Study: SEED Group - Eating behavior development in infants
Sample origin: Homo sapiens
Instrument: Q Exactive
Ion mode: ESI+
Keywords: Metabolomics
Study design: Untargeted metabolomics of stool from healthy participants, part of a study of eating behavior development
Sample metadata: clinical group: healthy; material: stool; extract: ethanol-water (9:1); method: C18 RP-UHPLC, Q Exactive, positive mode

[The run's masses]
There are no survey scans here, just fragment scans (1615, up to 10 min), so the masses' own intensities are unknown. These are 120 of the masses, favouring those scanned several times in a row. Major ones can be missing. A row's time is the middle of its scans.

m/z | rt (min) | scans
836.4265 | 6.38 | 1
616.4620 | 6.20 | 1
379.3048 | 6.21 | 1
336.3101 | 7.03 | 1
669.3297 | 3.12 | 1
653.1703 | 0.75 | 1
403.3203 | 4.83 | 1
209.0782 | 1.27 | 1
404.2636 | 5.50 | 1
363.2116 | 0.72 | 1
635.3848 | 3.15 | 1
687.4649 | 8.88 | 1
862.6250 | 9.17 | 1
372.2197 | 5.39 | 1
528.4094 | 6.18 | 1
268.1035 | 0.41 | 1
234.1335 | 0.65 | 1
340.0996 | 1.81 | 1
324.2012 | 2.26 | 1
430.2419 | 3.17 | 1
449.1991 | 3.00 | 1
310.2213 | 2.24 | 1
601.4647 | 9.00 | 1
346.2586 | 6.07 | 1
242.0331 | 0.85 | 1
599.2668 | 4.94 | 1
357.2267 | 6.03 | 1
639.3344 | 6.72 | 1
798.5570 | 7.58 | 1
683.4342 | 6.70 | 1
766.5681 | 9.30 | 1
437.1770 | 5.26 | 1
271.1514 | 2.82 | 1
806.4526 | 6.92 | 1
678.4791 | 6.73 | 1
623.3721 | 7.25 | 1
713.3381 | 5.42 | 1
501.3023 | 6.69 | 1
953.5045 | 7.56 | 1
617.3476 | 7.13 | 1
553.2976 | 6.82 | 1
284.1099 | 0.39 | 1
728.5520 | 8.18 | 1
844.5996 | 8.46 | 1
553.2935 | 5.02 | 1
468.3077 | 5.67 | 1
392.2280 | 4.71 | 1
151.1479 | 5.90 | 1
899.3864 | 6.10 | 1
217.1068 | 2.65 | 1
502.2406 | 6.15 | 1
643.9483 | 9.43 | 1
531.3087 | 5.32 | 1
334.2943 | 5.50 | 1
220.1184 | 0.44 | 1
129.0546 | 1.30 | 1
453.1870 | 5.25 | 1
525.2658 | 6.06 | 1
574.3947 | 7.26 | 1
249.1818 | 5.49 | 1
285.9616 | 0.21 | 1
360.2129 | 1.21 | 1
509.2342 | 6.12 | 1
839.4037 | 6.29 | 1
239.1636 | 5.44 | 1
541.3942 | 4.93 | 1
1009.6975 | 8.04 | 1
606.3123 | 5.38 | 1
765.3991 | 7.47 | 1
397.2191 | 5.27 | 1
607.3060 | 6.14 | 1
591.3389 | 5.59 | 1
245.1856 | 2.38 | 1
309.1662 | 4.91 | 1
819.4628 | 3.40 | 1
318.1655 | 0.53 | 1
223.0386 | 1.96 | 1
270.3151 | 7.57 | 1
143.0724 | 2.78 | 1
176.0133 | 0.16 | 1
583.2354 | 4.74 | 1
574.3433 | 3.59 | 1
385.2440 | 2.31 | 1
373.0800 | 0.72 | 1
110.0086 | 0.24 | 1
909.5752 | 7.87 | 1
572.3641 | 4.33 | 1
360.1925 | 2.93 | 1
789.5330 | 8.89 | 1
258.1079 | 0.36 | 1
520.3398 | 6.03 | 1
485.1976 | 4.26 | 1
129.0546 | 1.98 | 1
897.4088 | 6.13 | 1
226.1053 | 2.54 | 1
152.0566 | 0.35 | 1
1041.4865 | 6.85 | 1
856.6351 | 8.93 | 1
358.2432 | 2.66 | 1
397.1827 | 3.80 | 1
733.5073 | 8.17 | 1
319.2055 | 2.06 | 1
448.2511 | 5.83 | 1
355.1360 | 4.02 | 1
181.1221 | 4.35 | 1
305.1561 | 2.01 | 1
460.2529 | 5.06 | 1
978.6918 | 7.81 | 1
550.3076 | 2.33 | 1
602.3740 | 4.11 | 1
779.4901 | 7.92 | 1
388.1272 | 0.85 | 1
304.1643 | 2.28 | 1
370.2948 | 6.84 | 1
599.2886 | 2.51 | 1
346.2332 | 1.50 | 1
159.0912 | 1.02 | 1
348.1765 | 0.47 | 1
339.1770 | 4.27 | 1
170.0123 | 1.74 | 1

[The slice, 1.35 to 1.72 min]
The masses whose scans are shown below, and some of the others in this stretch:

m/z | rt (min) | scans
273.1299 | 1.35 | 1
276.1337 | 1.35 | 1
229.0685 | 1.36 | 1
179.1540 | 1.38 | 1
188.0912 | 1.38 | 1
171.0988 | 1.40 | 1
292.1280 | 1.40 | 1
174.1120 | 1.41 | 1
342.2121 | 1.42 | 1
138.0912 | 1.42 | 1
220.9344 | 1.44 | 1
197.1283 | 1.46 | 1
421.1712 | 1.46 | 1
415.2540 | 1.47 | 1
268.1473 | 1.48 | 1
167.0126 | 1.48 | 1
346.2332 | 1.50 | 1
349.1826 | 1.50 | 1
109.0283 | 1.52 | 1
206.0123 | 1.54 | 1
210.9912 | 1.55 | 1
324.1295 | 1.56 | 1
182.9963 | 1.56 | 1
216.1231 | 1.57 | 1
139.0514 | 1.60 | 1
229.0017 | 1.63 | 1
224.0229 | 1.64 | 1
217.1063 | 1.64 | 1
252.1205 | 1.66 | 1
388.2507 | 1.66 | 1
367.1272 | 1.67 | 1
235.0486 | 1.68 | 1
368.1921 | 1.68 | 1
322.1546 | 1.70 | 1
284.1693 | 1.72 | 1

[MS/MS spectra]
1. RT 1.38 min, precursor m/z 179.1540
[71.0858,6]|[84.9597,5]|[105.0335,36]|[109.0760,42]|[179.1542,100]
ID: Best ion formula, uncertain: C11H19N2+. A better scan would help confirm this.
Peak formulas, by exact mass: 71.0858: C5H11+ | 109.0760: C6H9N2+ (loss of C5H10) | 179.1542: C11H19N2+ precursor

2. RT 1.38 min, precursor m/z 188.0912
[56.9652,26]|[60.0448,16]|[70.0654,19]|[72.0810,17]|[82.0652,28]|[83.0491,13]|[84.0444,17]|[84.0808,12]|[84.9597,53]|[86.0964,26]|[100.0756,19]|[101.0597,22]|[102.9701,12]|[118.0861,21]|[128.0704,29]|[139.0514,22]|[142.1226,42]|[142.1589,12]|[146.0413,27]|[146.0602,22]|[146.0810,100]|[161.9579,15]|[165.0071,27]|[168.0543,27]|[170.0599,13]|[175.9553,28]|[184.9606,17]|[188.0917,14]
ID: The ion is C8H14NO4+. A better scan would help confirm this. Much of the strong signal is not assigned to this ion.

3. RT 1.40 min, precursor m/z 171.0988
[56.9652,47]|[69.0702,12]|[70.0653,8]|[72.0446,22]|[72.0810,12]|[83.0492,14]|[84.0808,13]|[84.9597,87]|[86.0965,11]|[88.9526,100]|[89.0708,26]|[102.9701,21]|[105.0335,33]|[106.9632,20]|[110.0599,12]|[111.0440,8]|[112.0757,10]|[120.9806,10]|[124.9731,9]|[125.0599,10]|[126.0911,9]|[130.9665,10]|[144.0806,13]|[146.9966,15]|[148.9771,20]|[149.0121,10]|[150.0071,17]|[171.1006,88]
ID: Fragments with one fitting formula: 126.0911 C7H12NO+, 125.0599 C7H9O2+, 112.0757 C6H10NO+, 111.0440 C6H7O2+, 110.0599 C6H8NO+.

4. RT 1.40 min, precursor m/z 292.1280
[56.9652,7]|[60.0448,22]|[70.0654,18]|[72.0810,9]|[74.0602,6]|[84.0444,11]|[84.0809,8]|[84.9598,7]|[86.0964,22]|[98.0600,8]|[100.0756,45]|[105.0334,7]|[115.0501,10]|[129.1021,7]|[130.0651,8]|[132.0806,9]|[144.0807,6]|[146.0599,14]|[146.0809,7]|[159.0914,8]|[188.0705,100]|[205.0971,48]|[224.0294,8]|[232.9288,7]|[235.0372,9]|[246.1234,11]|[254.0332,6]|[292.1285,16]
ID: [M+H]+ of C14H17N3O4; a weak lead is NC(CO)C(=O)NC(Cc1c[nH]c2ccccc12)C(=O)O or something close to it. Class: Carboxylic acids and derivatives.
Peak formulas, by exact mass: 60.0448: C2H6NO+ | 70.0654: C4H8N+ | 72.0810: C4H10N+ | 74.0602: C3H8NO+ | 84.0444: C4H6NO+ | 84.0809: C5H10N+ | 86.0964: C5H12N+ | 98.0600: C5H8NO+ | 100.0756: C5H10NO+ | 105.0334: C7H5O+ | 115.0501: C4H7N2O2+ | 129.1021: C6H13N2O+ | 130.0651: C9H8N+ | 132.0806: C9H10N+ | 144.0807: C10H10N+ | 146.0599: C9H8NO+ | 146.0809: C6H12NO3+ | 159.0914: C10H11N2+ | 188.0705: C11H10NO2+ | 205.0971: C11H13N2O2+ (loss of C3H5NO2) | 246.1234: C13H16N3O2+ (loss of CH2O2) | 292.1285: C14H18N3O4+ precursor

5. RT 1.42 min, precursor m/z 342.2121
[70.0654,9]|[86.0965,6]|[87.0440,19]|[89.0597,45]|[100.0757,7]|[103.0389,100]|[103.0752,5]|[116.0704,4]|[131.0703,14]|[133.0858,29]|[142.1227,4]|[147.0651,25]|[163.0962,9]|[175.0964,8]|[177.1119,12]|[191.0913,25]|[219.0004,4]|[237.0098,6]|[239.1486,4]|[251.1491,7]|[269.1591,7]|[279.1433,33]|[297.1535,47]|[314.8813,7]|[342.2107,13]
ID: [M+NH4]+ of C14H28O8; a weak lead is CCOC(=O)COCCOCCOCCOCCOCCO or something close to it.
Peak formulas, by exact mass: 87.0440: C4H7O2+ | 89.0597: C4H9O2+ | 103.0389: C4H7O3+ | 103.0752: C5H11O2+ | 131.0703: C6H11O3+ | 147.0651: C6H11O4+ | 163.0962: C7H15O4+ | 175.0964: C8H15O4+ | 177.1119: C8H17O4+ | 239.1486: C10H23O6+ | 251.1491: C11H23O6+ (loss of C3H9NO2) | 269.1591: C11H25O7+ (loss of C3H7NO) | 279.1433: C12H23O7+ | 297.1535: C12H25O8+ (loss of C2H7N) | 342.2107: C14H32NO8+ precursor
Possible structures for C14H28O8 [M+NH4]+ (probability): CCOC(=O)COCCOCCOCCOCCOCCO 0.42 | other 0.58

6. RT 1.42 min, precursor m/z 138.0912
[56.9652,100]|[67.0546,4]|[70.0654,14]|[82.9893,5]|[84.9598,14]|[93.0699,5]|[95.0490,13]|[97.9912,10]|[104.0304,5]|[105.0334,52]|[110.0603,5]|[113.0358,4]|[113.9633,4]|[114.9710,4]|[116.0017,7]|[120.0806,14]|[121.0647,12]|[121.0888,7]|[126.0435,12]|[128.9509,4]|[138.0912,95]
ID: The ion is C8H12NO+. Much of the strong signal is not assigned to this ion.

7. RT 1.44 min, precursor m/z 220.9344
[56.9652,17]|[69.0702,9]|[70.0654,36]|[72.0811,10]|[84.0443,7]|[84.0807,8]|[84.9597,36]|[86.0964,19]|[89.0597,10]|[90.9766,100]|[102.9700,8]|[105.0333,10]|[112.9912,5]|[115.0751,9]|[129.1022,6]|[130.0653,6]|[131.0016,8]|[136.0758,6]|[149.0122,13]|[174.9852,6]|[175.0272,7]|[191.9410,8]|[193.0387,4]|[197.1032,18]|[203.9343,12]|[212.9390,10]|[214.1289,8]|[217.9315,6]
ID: Likely inorganic or metal-containing ion. A better scan would help confirm this.

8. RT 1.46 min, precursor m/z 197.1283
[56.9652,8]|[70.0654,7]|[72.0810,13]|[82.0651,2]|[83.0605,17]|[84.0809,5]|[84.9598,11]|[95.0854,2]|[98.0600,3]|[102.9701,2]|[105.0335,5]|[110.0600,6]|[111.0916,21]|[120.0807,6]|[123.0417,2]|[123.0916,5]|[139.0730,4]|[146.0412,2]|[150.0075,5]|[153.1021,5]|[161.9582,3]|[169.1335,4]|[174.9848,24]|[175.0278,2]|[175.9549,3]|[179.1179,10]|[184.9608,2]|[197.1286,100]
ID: C10H17N2O2+; most likely C10H16N2O2 as [M+H]+. No structure assigned.
Peak formulas, by exact mass: 70.0654: C4H8N+ | 72.0810: C4H10N+ | 82.0651: C5H8N+ | 83.0605: C4H7N2+ | 84.0809: C5H10N+ | 95.0854: C7H11+ | 98.0600: C5H8NO+ (loss of C5H9NO) | 105.0335: C7H5O+ | 110.0600: C6H8NO+ (loss of C4H9NO) | 111.0916: C6H11N2+ (loss of C4H6O2) | 120.0807: C8H10N+ (loss of C2H7NO2) | 123.0916: C7H11N2+ (loss of C3H6O2) | 153.1021: C8H13N2O+ (loss of C2H4O) | 169.1335: C9H17N2O+ (loss of CO) | 179.1179: C10H15N2O+ (loss of H2O) | 197.1286: C10H17N2O2+ precursor

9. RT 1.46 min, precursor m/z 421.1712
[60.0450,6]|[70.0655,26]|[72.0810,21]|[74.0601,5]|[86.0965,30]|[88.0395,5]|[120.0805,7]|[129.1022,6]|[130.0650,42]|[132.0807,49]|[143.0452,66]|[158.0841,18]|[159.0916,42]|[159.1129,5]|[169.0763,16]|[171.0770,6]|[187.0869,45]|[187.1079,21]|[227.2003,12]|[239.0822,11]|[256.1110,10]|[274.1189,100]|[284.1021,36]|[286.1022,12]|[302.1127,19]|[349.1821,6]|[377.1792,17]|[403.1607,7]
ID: Likely CC(O)C(NC(=O)C(Cc1c[nH]c2ccccc12)NC(=O)C(N)CC(=O)O)C(=O)O or a close isomer (C19H24N4O7, [M+H]+). Class: Polypeptides.
Peak formulas, by exact mass: 60.0450: C2H6NO+ | 70.0655: C4H8N+ | 72.0810: C4H10N+ | 74.0601: C3H8NO+ | 86.0965: C5H12N+ | 88.0395: C3H6NO2+ | 120.0805: C8H10N+ | 129.1022: C6H13N2O+ | 130.0650: C9H8N+ | 132.0807: C9H10N+ | 143.0452: C5H7N2O3+ | 158.0841: C10H10N2+• | 159.0916: C10H11N2+ | 159.1129: C7H15N2O2+ | 169.0763: C11H9N2+ | 171.0770: C7H11N2O3+ | 187.0869: C11H11N2O+ | 187.1079: C8H15N2O3+ | 239.0822: C14H11N2O2+ | 274.1189: C14H16N3O3+ | 284.1021: C15H14N3O3+ | 286.1022: C11H16N3O6+ | 302.1127: C15H16N3O4+ | 403.1607: C19H23N4O6+ (loss of H2O)

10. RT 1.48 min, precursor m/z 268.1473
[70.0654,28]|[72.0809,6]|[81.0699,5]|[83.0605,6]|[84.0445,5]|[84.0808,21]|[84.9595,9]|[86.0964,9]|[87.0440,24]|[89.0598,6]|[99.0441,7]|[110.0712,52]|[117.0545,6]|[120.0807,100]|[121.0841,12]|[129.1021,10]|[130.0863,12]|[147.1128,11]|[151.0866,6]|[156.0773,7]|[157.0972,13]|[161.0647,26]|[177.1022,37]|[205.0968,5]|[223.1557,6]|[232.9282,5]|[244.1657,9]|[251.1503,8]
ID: Fragments with one fitting formula: 151.0866 C8H11N2O+, 129.1021 C6H13N2O+, 120.0807 C8H10N+, 110.0712 C5H8N3+, 86.0964 C5H12N+, 84.0808 C5H10N+, 84.0445 C4H6NO+, 83.0605 C4H7N2+, 81.0699 C6H9+, 72.0809 C4H10N+, 70.0654 C4H8N+. Commonly read as 120.0807 (phenylalanine immonium), 110.0712 (histidine immonium), 84.0808 (lysine or pipecolate immonium), though other structures fit. Ranked ion formulas (unconfirmed): C13H22N3OS+ 0.09.

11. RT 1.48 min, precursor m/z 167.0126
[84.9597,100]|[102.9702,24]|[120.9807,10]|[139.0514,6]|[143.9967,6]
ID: Likely inorganic or metal-containing ion.

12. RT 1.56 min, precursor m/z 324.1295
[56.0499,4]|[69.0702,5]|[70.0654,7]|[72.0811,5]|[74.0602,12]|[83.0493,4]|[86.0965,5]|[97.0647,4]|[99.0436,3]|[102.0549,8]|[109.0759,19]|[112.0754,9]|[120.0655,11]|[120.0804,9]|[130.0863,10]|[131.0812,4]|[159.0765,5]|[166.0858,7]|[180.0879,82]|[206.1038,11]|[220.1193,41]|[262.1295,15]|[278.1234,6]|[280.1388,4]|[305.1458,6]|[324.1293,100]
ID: Ranked ion formulas (unconfirmed): C13H18N5O5+ 0.84; C13H26NO4S2+ 0.16. If right, neutral C13H17N5O5, [M+H]+. Under C13H18N5O5+: fragment formulas: 278.1234 C12H16N5O3+, 262.1295 C12H16N5O2+, 220.1193 C10H14N5O+, 206.1038 C9H12N5O+, 180.0879 C7H10N5O+, 166.0858 C9H12NO2+, 159.0765 C6H11N2O3+, 131.0812 C5H11N2O2+, 130.0863 C6H12NO2+, 120.0804 C8H10N+, 120.0655 C4H10NO3+, 112.0754 C6H10NO+, 109.0759 C6H9N2+, 102.0549 C4H8NO2+, 99.0436 C5H7O2+, 97.0647 C6H9O+, 86.0965 C5H12N+, 83.0493 C5H7O+, 74.0602 C3H8NO+, 72.0811 C4H10N+, 70.0654 C4H8N+, 69.0702 C5H9+, 56.0499 C3H6N+.

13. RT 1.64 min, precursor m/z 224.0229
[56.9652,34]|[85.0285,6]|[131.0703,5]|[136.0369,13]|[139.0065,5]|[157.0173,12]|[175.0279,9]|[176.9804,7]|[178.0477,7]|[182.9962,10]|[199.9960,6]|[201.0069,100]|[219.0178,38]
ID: Reads as calcium adduct ion (CaC8H10NO4+).

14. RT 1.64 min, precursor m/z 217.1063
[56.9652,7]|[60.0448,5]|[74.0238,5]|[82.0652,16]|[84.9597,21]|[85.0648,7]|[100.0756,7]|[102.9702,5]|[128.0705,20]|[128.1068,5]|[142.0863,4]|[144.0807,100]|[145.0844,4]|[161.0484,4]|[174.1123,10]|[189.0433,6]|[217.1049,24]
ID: Fragments with one fitting formula: 100.0756 C5H10NO+, 85.0648 C5H9O+, 82.0652 C5H8N+.

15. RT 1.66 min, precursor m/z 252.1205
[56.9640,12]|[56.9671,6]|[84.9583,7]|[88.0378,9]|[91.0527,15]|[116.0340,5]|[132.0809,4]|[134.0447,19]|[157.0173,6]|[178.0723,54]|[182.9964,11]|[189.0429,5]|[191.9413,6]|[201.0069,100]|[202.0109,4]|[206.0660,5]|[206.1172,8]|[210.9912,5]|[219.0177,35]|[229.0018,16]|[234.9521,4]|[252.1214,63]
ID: The ion is C11H19NNaO4+. This ion alone may not settle the call. Much of the strong signal is not assigned to this ion.

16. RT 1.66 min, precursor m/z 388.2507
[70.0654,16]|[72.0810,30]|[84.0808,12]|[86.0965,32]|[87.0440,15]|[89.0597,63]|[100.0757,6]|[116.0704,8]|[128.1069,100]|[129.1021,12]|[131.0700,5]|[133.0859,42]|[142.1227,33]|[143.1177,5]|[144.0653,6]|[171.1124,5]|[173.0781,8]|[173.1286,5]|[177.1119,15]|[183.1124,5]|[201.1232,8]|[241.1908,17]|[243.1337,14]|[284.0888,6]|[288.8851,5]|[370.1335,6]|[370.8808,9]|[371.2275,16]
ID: Ranked ion formulas (unconfirmed): C20H38NO4S+ 0.70. Under C20H38NO4S+: assigned ions: 144.0653 C6H10NO3+, 142.1227 C8H16NO+, 131.0700 C6H11O3+, 128.1069 C7H14NO+, 116.0704 C5H10NO2+, 100.0757 C5H10NO+, 87.0440 C4H7O2+, 86.0965 C5H12N+, 84.0808 C5H10N+, 72.0810 C4H10N+, 70.0654 C4H8N+.

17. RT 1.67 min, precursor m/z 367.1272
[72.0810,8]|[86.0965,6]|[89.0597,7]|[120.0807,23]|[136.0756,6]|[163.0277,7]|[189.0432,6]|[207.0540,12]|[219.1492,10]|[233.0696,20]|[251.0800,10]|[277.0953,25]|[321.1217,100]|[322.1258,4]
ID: Precursor loses CH2O2 to 321.1217. Fragments with one fitting formula: 136.0756 C8H10NO+, 120.0807 C8H10N+, 89.0597 C4H9O2+, 86.0965 C5H12N+, 72.0810 C4H10N+. Commonly read as 120.0807 (phenylalanine immonium), though other structures fit. Ranked ion formulas (unconfirmed): C12H23N4O7S+ 0.26.

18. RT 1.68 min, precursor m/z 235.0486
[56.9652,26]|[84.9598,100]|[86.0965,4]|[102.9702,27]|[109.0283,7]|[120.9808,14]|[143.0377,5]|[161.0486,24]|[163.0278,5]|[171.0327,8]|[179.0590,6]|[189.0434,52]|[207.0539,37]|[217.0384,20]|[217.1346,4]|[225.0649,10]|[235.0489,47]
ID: Reads as calcium adduct ion (CaC7H15O6+).

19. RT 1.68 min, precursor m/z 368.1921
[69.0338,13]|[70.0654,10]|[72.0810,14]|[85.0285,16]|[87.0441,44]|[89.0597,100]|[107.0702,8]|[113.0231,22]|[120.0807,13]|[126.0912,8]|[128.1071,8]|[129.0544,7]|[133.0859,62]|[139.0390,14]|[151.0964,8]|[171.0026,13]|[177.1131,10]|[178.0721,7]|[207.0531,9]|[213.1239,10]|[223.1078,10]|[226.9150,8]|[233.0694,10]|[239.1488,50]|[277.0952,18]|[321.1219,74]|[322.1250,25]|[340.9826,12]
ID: Precursor loses C5H7NO3 to 239.1488. Fragments with one fitting formula: 151.0964 C6H15O4+, 139.0390 C7H7O3+, 129.0544 C6H9O3+, 128.1071 C7H14NO+, 126.0912 C7H12NO+, 120.0807 C8H10N+, 113.0231 C5H5O3+, 107.0702 C4H11O3+, 89.0597 C4H9O2+, 87.0441 C4H7O2+, 85.0285 C4H5O2+, 72.0810 C4H10N+, 70.0654 C4H8N+, 69.0338 C4H5O+. Commonly read as 89.0597 (polyethylene glycol unit), though other structures fit.

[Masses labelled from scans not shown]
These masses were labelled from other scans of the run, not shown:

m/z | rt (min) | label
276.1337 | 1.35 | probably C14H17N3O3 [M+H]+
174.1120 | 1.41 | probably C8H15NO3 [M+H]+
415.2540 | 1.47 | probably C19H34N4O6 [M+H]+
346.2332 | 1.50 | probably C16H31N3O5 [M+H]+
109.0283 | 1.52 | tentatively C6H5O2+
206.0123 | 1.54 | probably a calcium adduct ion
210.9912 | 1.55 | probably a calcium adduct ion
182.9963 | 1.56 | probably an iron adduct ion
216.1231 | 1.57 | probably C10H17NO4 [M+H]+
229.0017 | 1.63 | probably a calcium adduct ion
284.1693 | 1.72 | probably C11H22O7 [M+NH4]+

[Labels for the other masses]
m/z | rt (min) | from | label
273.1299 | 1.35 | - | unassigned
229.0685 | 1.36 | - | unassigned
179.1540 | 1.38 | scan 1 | tentatively C11H19N2+
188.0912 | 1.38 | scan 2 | probably C8H14NO4+ (the spectrum may be mixed)
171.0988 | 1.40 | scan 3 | unassigned
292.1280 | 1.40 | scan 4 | tentatively NC(CO)C(=O)NC(Cc1c[nH]c2ccccc12)C(=O)O or an isomer, C14H17N3O4 [M+H]+
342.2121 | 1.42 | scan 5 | tentatively CCOC(=O)COCCOCCOCCOCCOCCO or an isomer, C14H28O8 [M+NH4]+, usually a lab contaminant
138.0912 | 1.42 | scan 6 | probably C8H12NO+ (the spectrum may be mixed)
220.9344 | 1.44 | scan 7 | probably an inorganic or metal-containing ion
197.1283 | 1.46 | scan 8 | probably C10H16N2O2 [M+H]+
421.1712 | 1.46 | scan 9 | likely CC(O)C(NC(=O)C(Cc1c[nH]c2ccccc12)NC(=O)C(N)CC(=O)O)C(=O)O or an isomer, C19H24N4O7 [M+H]+
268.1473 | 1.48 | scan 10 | unassigned
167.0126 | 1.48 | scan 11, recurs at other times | probably an inorganic or metal-containing ion (perhaps background, or a peak's tail)
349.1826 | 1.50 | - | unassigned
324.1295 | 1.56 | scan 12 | unassigned
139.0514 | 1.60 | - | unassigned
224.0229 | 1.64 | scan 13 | probably a calcium adduct ion
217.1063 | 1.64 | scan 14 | unassigned
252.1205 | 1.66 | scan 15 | probably C11H19NNaO4+ (the spectrum may be mixed)
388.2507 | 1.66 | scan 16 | unassigned
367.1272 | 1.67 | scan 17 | unassigned
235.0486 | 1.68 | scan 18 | probably a calcium adduct ion
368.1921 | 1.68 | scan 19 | unassigned
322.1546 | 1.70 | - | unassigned